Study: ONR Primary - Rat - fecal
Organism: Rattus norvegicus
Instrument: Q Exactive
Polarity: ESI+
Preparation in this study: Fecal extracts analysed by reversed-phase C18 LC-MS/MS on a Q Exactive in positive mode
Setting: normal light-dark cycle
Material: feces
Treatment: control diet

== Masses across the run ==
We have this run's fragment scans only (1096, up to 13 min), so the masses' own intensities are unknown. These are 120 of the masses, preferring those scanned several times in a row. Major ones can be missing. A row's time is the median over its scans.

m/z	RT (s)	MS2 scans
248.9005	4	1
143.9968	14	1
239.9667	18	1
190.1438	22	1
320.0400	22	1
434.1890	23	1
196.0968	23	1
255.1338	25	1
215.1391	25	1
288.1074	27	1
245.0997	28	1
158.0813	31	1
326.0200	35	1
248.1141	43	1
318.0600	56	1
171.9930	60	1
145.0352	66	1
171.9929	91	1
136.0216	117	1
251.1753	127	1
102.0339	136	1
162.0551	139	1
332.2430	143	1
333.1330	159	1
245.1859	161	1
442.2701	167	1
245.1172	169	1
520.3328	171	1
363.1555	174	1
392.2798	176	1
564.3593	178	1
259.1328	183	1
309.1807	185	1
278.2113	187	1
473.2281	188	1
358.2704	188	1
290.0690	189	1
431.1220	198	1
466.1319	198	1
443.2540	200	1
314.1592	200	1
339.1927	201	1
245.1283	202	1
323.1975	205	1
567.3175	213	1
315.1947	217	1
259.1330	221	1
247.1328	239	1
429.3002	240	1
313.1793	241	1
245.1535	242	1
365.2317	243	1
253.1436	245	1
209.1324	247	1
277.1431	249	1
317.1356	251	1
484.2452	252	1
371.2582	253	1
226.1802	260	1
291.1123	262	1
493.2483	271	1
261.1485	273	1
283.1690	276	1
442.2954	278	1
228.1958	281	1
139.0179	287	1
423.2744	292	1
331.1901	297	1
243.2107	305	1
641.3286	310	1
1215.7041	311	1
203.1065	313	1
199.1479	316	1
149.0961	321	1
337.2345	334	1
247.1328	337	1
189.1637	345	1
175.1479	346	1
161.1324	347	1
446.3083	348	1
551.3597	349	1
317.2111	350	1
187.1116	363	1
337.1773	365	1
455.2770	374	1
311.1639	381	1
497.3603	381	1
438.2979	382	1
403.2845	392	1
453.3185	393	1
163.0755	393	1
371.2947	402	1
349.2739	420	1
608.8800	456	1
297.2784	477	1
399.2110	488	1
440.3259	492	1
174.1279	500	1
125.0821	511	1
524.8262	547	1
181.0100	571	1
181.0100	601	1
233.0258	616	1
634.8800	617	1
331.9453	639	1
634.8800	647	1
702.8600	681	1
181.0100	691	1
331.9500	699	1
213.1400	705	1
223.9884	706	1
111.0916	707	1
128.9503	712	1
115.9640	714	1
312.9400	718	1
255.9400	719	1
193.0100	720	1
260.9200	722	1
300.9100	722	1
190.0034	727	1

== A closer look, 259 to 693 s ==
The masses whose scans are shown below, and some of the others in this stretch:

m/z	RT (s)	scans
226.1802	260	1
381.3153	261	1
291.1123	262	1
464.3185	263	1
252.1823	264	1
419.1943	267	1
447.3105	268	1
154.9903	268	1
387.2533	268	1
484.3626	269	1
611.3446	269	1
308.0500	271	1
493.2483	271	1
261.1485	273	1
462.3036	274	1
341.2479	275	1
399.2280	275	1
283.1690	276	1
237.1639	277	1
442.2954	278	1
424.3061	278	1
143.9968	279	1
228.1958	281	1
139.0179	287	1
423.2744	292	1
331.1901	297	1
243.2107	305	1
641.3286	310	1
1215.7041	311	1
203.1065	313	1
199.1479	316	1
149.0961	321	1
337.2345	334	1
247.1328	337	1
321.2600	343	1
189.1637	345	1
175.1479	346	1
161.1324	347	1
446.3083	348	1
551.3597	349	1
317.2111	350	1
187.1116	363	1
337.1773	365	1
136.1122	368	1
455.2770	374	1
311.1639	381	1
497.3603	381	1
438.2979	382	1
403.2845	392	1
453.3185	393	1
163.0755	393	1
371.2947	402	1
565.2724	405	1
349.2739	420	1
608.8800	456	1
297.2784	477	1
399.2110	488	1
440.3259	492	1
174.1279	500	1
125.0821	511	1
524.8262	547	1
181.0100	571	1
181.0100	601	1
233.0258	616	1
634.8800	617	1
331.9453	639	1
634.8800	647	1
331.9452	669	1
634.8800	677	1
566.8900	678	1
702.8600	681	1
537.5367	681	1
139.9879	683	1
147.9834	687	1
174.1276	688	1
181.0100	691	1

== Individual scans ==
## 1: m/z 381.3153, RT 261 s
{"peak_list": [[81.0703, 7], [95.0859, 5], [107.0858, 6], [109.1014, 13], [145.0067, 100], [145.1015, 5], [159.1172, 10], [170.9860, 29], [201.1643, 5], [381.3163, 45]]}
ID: The ion is C27H41O+. Much of the strong signal is not assigned to this ion.

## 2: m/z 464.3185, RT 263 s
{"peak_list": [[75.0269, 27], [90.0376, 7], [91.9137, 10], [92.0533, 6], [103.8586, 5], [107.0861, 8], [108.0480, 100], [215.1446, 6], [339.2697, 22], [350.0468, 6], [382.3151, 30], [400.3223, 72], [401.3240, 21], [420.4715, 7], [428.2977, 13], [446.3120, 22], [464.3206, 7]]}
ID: Ion formula probably C27H46NO3S+.
Structure candidates for C27H47NO4S [M+H-H2O]+, most likely first: CC(CCC(=O)NCCS(C)=O)C1CCC2C3C(O)CC4CC(O)CCC4(C)C3CCC12C 17% | CC(CCC(=O)NCCS(C)=O)C1CCC2C3CC(O)C4CC(O)CCC4(C)C3CCC12C (in silico) 12% | something else 71%
Fragment ions: 75.0269 C3H7S+ | 90.0376 C3H8NS+ | 92.0533 C3H10NS+ | 107.0861 C8H11+ | 108.0480 C3H10NOS+ | 339.2697 C24H35O+ | 382.3151 C23H44NOS+ | 400.3223 C26H42NO2+ | 428.2977 C27H42NOS+ | 464.3206 C27H46NO3S+ (precursor)

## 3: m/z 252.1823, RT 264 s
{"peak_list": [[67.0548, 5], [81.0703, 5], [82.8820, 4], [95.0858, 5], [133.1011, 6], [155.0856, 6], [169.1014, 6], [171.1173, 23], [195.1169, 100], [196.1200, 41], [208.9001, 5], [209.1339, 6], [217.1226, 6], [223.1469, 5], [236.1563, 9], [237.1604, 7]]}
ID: Ion formula probably C19H23+. What was isolated is the M+1 isotope of that ion.

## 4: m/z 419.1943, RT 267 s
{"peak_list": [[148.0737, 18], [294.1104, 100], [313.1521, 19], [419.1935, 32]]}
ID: Likely formula C23H28N2O4 ([M+Na]+, ion C23H28N2NaO4+).
Fragment ions: 148.0737 C7H11NNaO+ | 294.1104 C16H17NNaO3+ | 313.1521 C16H22N2NaO3+ | 419.1935 C23H28N2NaO4+ (precursor)

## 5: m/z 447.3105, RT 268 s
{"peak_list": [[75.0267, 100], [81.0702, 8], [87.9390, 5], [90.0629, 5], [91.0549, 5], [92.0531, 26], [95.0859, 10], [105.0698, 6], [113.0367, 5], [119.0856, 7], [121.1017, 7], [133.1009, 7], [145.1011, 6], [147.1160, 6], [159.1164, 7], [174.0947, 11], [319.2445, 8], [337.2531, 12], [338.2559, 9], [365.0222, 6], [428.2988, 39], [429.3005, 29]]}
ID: The ion is C27H43O5+. A better scan would help confirm this. Much of the strong signal is not assigned to this ion.

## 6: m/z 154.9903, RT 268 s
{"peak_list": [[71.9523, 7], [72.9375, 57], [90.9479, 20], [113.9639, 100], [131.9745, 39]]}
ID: Likely inorganic or metal-containing ion.

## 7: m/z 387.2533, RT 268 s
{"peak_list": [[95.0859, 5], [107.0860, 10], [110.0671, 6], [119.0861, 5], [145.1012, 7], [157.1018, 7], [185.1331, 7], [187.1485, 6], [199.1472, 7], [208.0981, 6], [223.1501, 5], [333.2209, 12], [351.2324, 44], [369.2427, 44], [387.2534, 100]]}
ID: Tentatively Bufalin, CC12CCC(O)CC1CCC1C2CCC2(C)C(c3ccc(=O)oc3)CCC12O or a related isomer (C24H34O4, [M+H]+).
Structure candidates, most likely first: Bufalin, CC12CCC(O)CC1CCC1C2CCC2(C)C(c3ccc(=O)oc3)CCC12O as [M+H]+ 36% | 12alpha-hydroxy-3-oxochola-4,6-dien-24-oate, CC(CCC(=O)O)C1CCC2C3C=CC4=CC(=O)CCC4(C)C3CC(O)C12C as [M+H]+ 14% | 3alpha,12alpha-Dihydroxy-6-oxo-5beta-chol-7-en-24-oic Acid, CC(CCC(=O)O)C1CCC2C3=CC(=O)C4CC(O)CCC4(C)C3CC(O)C21C as [M+H-H2O]+ 10% | something else 40%
Fragment ions: 95.0859 C7H11+ | 107.0860 C8H11+ | 119.0861 C9H11+ | 145.1012 C11H13+ | 157.1018 C12H13+ | 185.1331 C14H17+ | 187.1485 C14H19+ | 333.2209 C24H29O+ | 351.2324 C24H31O2+ | 369.2427 C24H33O3+ | 387.2534 C24H35O4+ (precursor)

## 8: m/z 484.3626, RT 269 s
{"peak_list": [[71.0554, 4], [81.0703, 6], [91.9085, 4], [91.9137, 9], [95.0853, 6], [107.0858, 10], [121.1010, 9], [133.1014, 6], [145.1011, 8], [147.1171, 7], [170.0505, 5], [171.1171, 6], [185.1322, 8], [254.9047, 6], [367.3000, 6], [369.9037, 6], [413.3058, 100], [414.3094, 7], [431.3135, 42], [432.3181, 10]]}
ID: Likely formula C27H46O6 ([M+NH4]+, ion C27H50NO6+).
Structure candidates for C27H46O6 [M+NH4]+, most likely first: CC(CCC(O)C(C)C(=O)O)C1CCC2C3C(O)CC4CC(O)CCC4(C)C3CC(O)C12C 17% | CC(CCCC(C)(O)C(=O)O)C1CCC2C3C(O)CC4CC(O)CCC4(C)C3CC(O)C12C 9% | CC(CCCC(C)C1CCC2C3C(O)CC4CC(O)C(O)CC4(C)C3CC(O)C12C)C(=O)O 5% | CC(CC(O)CC(C)C1CCC2C3C(O)CC4CC(O)CCC4(C)C3CC(O)C12C)C(=O)O 4% | CC(CCC(O)C(C)C(=O)O)C1C(O)CC2C3C(O)CC4CC(O)CCC4(C)C3CCC21C 3% | something else 62%
Fragment ions: 81.0703 C6H9+ | 95.0853 C7H11+ | 107.0858 C8H11+ | 121.1010 C9H13+ | 133.1014 C10H13+ | 145.1011 C11H13+ | 147.1171 C11H15+ | 171.1171 C13H15+ | 185.1322 C14H17+ | 367.3000 C26H39O+ | 413.3058 C27H41O3+

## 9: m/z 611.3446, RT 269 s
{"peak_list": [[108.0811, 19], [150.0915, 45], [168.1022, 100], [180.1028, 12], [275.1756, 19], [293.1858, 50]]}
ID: Ion formula probably C33H47N4O7+. Likely class: Tetrapyrroles and derivatives.
Fragment ions: 108.0811 C7H10N+ | 150.0915 C9H12NO+ | 168.1022 C9H14NO2+ | 180.1028 C10H14NO2+ | 275.1756 C16H23N2O2+ | 293.1858 C16H25N2O3+

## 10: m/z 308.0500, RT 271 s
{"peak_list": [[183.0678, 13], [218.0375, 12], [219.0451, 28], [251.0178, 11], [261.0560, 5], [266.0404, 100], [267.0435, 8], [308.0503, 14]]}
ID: Losses from the precursor: C2H2O to 266.0404. Formula candidates: C15H15ClNO2S+, score 0.26.

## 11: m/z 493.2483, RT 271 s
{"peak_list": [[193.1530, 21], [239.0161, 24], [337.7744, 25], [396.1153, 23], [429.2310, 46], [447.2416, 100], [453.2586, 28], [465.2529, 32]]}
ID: Losses from the precursor: CO to 465.2529. Formula candidates: C24H37N4O5S+, score 0.21.

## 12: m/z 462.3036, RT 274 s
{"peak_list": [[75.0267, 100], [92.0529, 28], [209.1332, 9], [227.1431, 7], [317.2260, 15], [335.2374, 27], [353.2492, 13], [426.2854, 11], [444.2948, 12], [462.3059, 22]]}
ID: Ion formula probably C27H44NO3S+.
Fragment ions: 75.0267 C3H7S+ | 92.0529 C3H10NS+ | 209.1332 C16H17+ | 227.1431 C16H19O+ | 317.2260 C24H29+ | 335.2374 C24H31O+ | 353.2492 C24H33O2+ | 444.2948 C27H42NO2S+ | 462.3059 C27H44NO3S+ (precursor)

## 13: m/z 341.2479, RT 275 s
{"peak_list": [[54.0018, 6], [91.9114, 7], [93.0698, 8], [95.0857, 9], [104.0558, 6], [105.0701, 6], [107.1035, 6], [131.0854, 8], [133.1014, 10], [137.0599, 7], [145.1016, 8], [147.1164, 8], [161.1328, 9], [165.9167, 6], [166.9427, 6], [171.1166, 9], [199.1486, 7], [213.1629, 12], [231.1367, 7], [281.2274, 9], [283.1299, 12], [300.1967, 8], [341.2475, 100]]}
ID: Ion formula probably C23H33O2+.
Structure candidates for C23H32O2 [M+H]+, most likely first: CC=C1CCC2C(=C1C)CC1C2CC=C2CC(OC(C)=O)CCC21C 29% | C=C1CC2(C)CCC3C(CC=C4CC(OC(C)=O)CCC43C)C2C1=C 15% | C#CC1(OC(C)=O)CCC2C3CCC4CC=CCC4(C)C3CCC21C 12% | something else 44%
Fragment ions: 93.0698 C7H9+ | 95.0857 C7H11+ | 105.0701 C8H9+ | 131.0854 C10H11+ | 133.1014 C10H13+ | 137.0599 C8H9O2+ | 145.1016 C11H13+ | 147.1164 C11H15+ | 161.1328 C12H17+ | 171.1166 C13H15+ | 199.1486 C15H19+ | 281.2274 C21H29+ | 341.2475 C23H33O2+ (precursor)

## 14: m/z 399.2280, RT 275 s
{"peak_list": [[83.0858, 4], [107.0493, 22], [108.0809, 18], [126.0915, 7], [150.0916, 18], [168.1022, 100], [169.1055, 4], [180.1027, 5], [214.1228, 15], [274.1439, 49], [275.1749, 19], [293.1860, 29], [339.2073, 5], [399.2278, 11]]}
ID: Likely formula C23H30N2O4 ([M+H]+, ion C23H31N2O4+).
Fragment ions: 83.0858 C6H11+ | 107.0493 C7H7O+ | 108.0809 C7H10N+ | 126.0915 C7H12NO+ | 150.0916 C9H12NO+ | 168.1022 C9H14NO2+ | 180.1027 C10H14NO2+ | 214.1228 C14H16NO+ | 274.1439 C16H20NO3+ | 275.1749 C16H23N2O2+ | 293.1860 C16H25N2O3+ | 339.2073 C21H27N2O2+ | 399.2278 C23H31N2O4+ (precursor)

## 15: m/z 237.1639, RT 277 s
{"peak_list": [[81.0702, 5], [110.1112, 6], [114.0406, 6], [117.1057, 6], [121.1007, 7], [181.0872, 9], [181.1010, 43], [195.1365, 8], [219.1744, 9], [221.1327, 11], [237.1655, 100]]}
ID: Ion formula probably C18H21+.
Fragment ions: 81.0702 C6H9+ | 121.1007 C9H13+ | 181.1010 C14H13+ | 221.1327 C17H17+ | 237.1655 C18H21+ (precursor)

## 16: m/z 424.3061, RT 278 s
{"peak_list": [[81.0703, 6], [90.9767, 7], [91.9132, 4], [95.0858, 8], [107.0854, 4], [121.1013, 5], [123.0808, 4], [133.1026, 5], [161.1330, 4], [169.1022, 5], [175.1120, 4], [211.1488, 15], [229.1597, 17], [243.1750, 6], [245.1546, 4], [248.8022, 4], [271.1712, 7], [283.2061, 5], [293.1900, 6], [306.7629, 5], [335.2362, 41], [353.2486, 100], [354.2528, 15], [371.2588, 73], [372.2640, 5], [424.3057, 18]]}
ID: Likely 3-Dehydrocholic acid, CC(CCC(=O)O)C1CCC2C3C(O)CC4CC(=O)CCC4(C)C3CC(O)C12C or a close isomer (C24H38O5, [M+NH4]+).
Structure candidates for C24H38O5 [M+NH4]+, most likely first: 3-Dehydrocholic acid, CC(CCC(=O)O)C1CCC2C3C(O)CC4CC(=O)CCC4(C)C3CC(O)C12C 37% | something else 63%
Fragment ions: 81.0703 C6H9+ | 95.0858 C7H11+ | 107.0854 C8H11+ | 121.1013 C9H13+ | 123.0808 C8H11O+ | 161.1330 C12H17+ | 169.1022 C13H13+ | 175.1120 C12H15O+ | 211.1488 C16H19+ | 229.1597 C16H21O+ | 293.1900 C21H25O+ | 335.2362 C24H31O+ | 353.2486 C24H33O2+ | 371.2588 C24H35O3+ | 424.3057 C24H42NO5+ (precursor)

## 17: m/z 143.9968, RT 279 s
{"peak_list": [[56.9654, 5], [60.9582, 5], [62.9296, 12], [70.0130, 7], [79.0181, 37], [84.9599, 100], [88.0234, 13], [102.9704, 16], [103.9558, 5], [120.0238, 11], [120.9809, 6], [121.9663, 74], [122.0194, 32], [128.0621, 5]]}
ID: Likely inorganic or metal-containing ion. A better scan would help confirm this.

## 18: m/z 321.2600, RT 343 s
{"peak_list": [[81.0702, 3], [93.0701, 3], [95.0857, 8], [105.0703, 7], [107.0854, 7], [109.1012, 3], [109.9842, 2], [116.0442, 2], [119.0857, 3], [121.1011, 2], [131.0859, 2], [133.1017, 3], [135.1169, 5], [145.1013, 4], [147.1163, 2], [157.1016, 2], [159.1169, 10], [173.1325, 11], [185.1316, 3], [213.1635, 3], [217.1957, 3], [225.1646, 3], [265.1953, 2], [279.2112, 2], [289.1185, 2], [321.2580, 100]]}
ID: Low-mass fragments fit 157.1016 C12H13+, 135.1169 C10H15+, 133.1017 C10H13+, 131.0859 C10H11+, 121.1011 C9H13+, 119.0857 C9H11+, 109.1012 C8H13+, 107.0854 C8H11+, 105.0703 C8H9+, 95.0857 C7H11+, 93.0701 C7H9+, 81.0702 C6H9+.

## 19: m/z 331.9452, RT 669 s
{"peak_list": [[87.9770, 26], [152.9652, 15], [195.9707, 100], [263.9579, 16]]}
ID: Likely inorganic or metal-containing ion.

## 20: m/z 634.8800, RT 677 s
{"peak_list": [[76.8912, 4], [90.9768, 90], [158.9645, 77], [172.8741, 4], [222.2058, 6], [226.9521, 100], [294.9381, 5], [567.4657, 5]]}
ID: Likely salt cluster ion.

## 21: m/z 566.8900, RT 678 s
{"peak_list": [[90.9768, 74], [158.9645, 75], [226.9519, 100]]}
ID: Likely salt cluster ion.

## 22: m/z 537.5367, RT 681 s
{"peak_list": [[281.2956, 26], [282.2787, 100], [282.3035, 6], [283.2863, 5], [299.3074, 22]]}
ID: Likely N-[2-(hexadecanoylamino)ethyl]hexadecanamide, CCCCCCCCCCCCCCCC(=O)NCCNC(=O)CCCCCCCCCCCCCCC or a close isomer (C34H68N2O2, [M+H]+).
Fragment ions: 281.2956 C18H37N2+ | 282.2787 C18H36NO+

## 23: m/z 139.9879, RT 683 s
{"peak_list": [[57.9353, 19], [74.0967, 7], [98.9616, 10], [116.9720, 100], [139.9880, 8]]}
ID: Likely inorganic or metal-containing ion.

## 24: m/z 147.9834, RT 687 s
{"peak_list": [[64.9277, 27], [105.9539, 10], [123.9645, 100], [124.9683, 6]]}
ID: Likely inorganic or metal-containing ion.

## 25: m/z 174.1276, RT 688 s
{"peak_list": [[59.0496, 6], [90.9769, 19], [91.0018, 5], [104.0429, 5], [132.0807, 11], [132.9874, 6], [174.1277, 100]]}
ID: Ion formula probably C12H16N+.

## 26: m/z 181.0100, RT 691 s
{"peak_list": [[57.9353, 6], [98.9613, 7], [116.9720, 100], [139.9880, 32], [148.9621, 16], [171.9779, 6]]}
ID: Likely inorganic or metal-containing ion.

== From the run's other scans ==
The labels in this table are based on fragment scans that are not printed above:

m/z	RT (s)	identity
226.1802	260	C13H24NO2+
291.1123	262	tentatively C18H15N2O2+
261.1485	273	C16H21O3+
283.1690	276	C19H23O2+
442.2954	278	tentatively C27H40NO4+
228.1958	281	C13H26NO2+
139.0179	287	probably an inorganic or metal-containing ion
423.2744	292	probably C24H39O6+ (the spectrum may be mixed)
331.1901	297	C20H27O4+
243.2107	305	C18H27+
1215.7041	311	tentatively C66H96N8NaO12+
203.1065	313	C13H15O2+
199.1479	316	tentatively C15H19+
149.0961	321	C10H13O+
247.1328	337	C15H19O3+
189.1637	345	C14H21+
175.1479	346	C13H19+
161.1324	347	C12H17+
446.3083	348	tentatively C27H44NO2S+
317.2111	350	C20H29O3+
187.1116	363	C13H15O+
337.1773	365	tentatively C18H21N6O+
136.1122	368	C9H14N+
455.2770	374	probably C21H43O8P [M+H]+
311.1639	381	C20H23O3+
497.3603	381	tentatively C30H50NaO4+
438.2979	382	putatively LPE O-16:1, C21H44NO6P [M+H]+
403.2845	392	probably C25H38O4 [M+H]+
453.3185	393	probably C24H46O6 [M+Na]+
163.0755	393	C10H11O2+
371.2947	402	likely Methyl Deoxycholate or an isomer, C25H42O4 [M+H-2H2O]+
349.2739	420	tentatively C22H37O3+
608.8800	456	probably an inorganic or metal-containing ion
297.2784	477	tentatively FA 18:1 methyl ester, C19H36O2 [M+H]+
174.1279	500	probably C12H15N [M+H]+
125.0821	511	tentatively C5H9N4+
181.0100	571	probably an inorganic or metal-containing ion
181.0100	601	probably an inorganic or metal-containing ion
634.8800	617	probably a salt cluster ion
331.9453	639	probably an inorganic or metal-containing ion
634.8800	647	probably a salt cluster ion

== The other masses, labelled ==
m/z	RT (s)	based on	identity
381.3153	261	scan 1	probably C27H41O+ (the spectrum may be mixed)
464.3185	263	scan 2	tentatively C27H46NO3S+
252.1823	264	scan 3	perhaps an isotope peak of C19H23+
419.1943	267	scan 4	probably C23H28N2O4 [M+Na]+
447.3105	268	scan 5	probably C27H43O5+ (the spectrum may be mixed)
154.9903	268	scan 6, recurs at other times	probably an inorganic or metal-containing ion (perhaps background, or a peak's tail)
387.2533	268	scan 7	tentatively Bufalin or an isomer, C24H34O4 [M+H]+
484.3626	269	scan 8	probably C27H46O6 [M+NH4]+
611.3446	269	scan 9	tentatively C33H47N4O7+
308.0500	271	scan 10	unlabelled
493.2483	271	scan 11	unlabelled
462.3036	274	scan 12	tentatively C27H44NO3S+
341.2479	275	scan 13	tentatively C23H33O2+
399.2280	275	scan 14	probably C23H30N2O4 [M+H]+
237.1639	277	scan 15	tentatively C18H21+
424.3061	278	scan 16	likely 3-Dehydrocholic acid or an isomer, C24H38O5 [M+NH4]+
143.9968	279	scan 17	probably an inorganic or metal-containing ion
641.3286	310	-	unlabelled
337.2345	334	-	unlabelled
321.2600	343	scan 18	unlabelled
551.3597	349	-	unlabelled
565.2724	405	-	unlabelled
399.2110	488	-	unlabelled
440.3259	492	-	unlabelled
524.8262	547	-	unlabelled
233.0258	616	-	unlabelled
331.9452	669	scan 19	probably an inorganic or metal-containing ion
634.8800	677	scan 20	probably a salt cluster ion
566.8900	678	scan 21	probably a salt cluster ion
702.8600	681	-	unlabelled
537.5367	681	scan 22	likely N-[2-(hexadecanoylamino)ethyl]hexadecanamide or an isomer, C34H68N2O2 [M+H]+, usually a lab contaminant
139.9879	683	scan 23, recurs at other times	probably an inorganic or metal-containing ion (perhaps background, or a peak's tail)
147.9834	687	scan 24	probably an inorganic or metal-containing ion
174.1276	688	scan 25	tentatively C12H16N+
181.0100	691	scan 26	probably an inorganic or metal-containing ion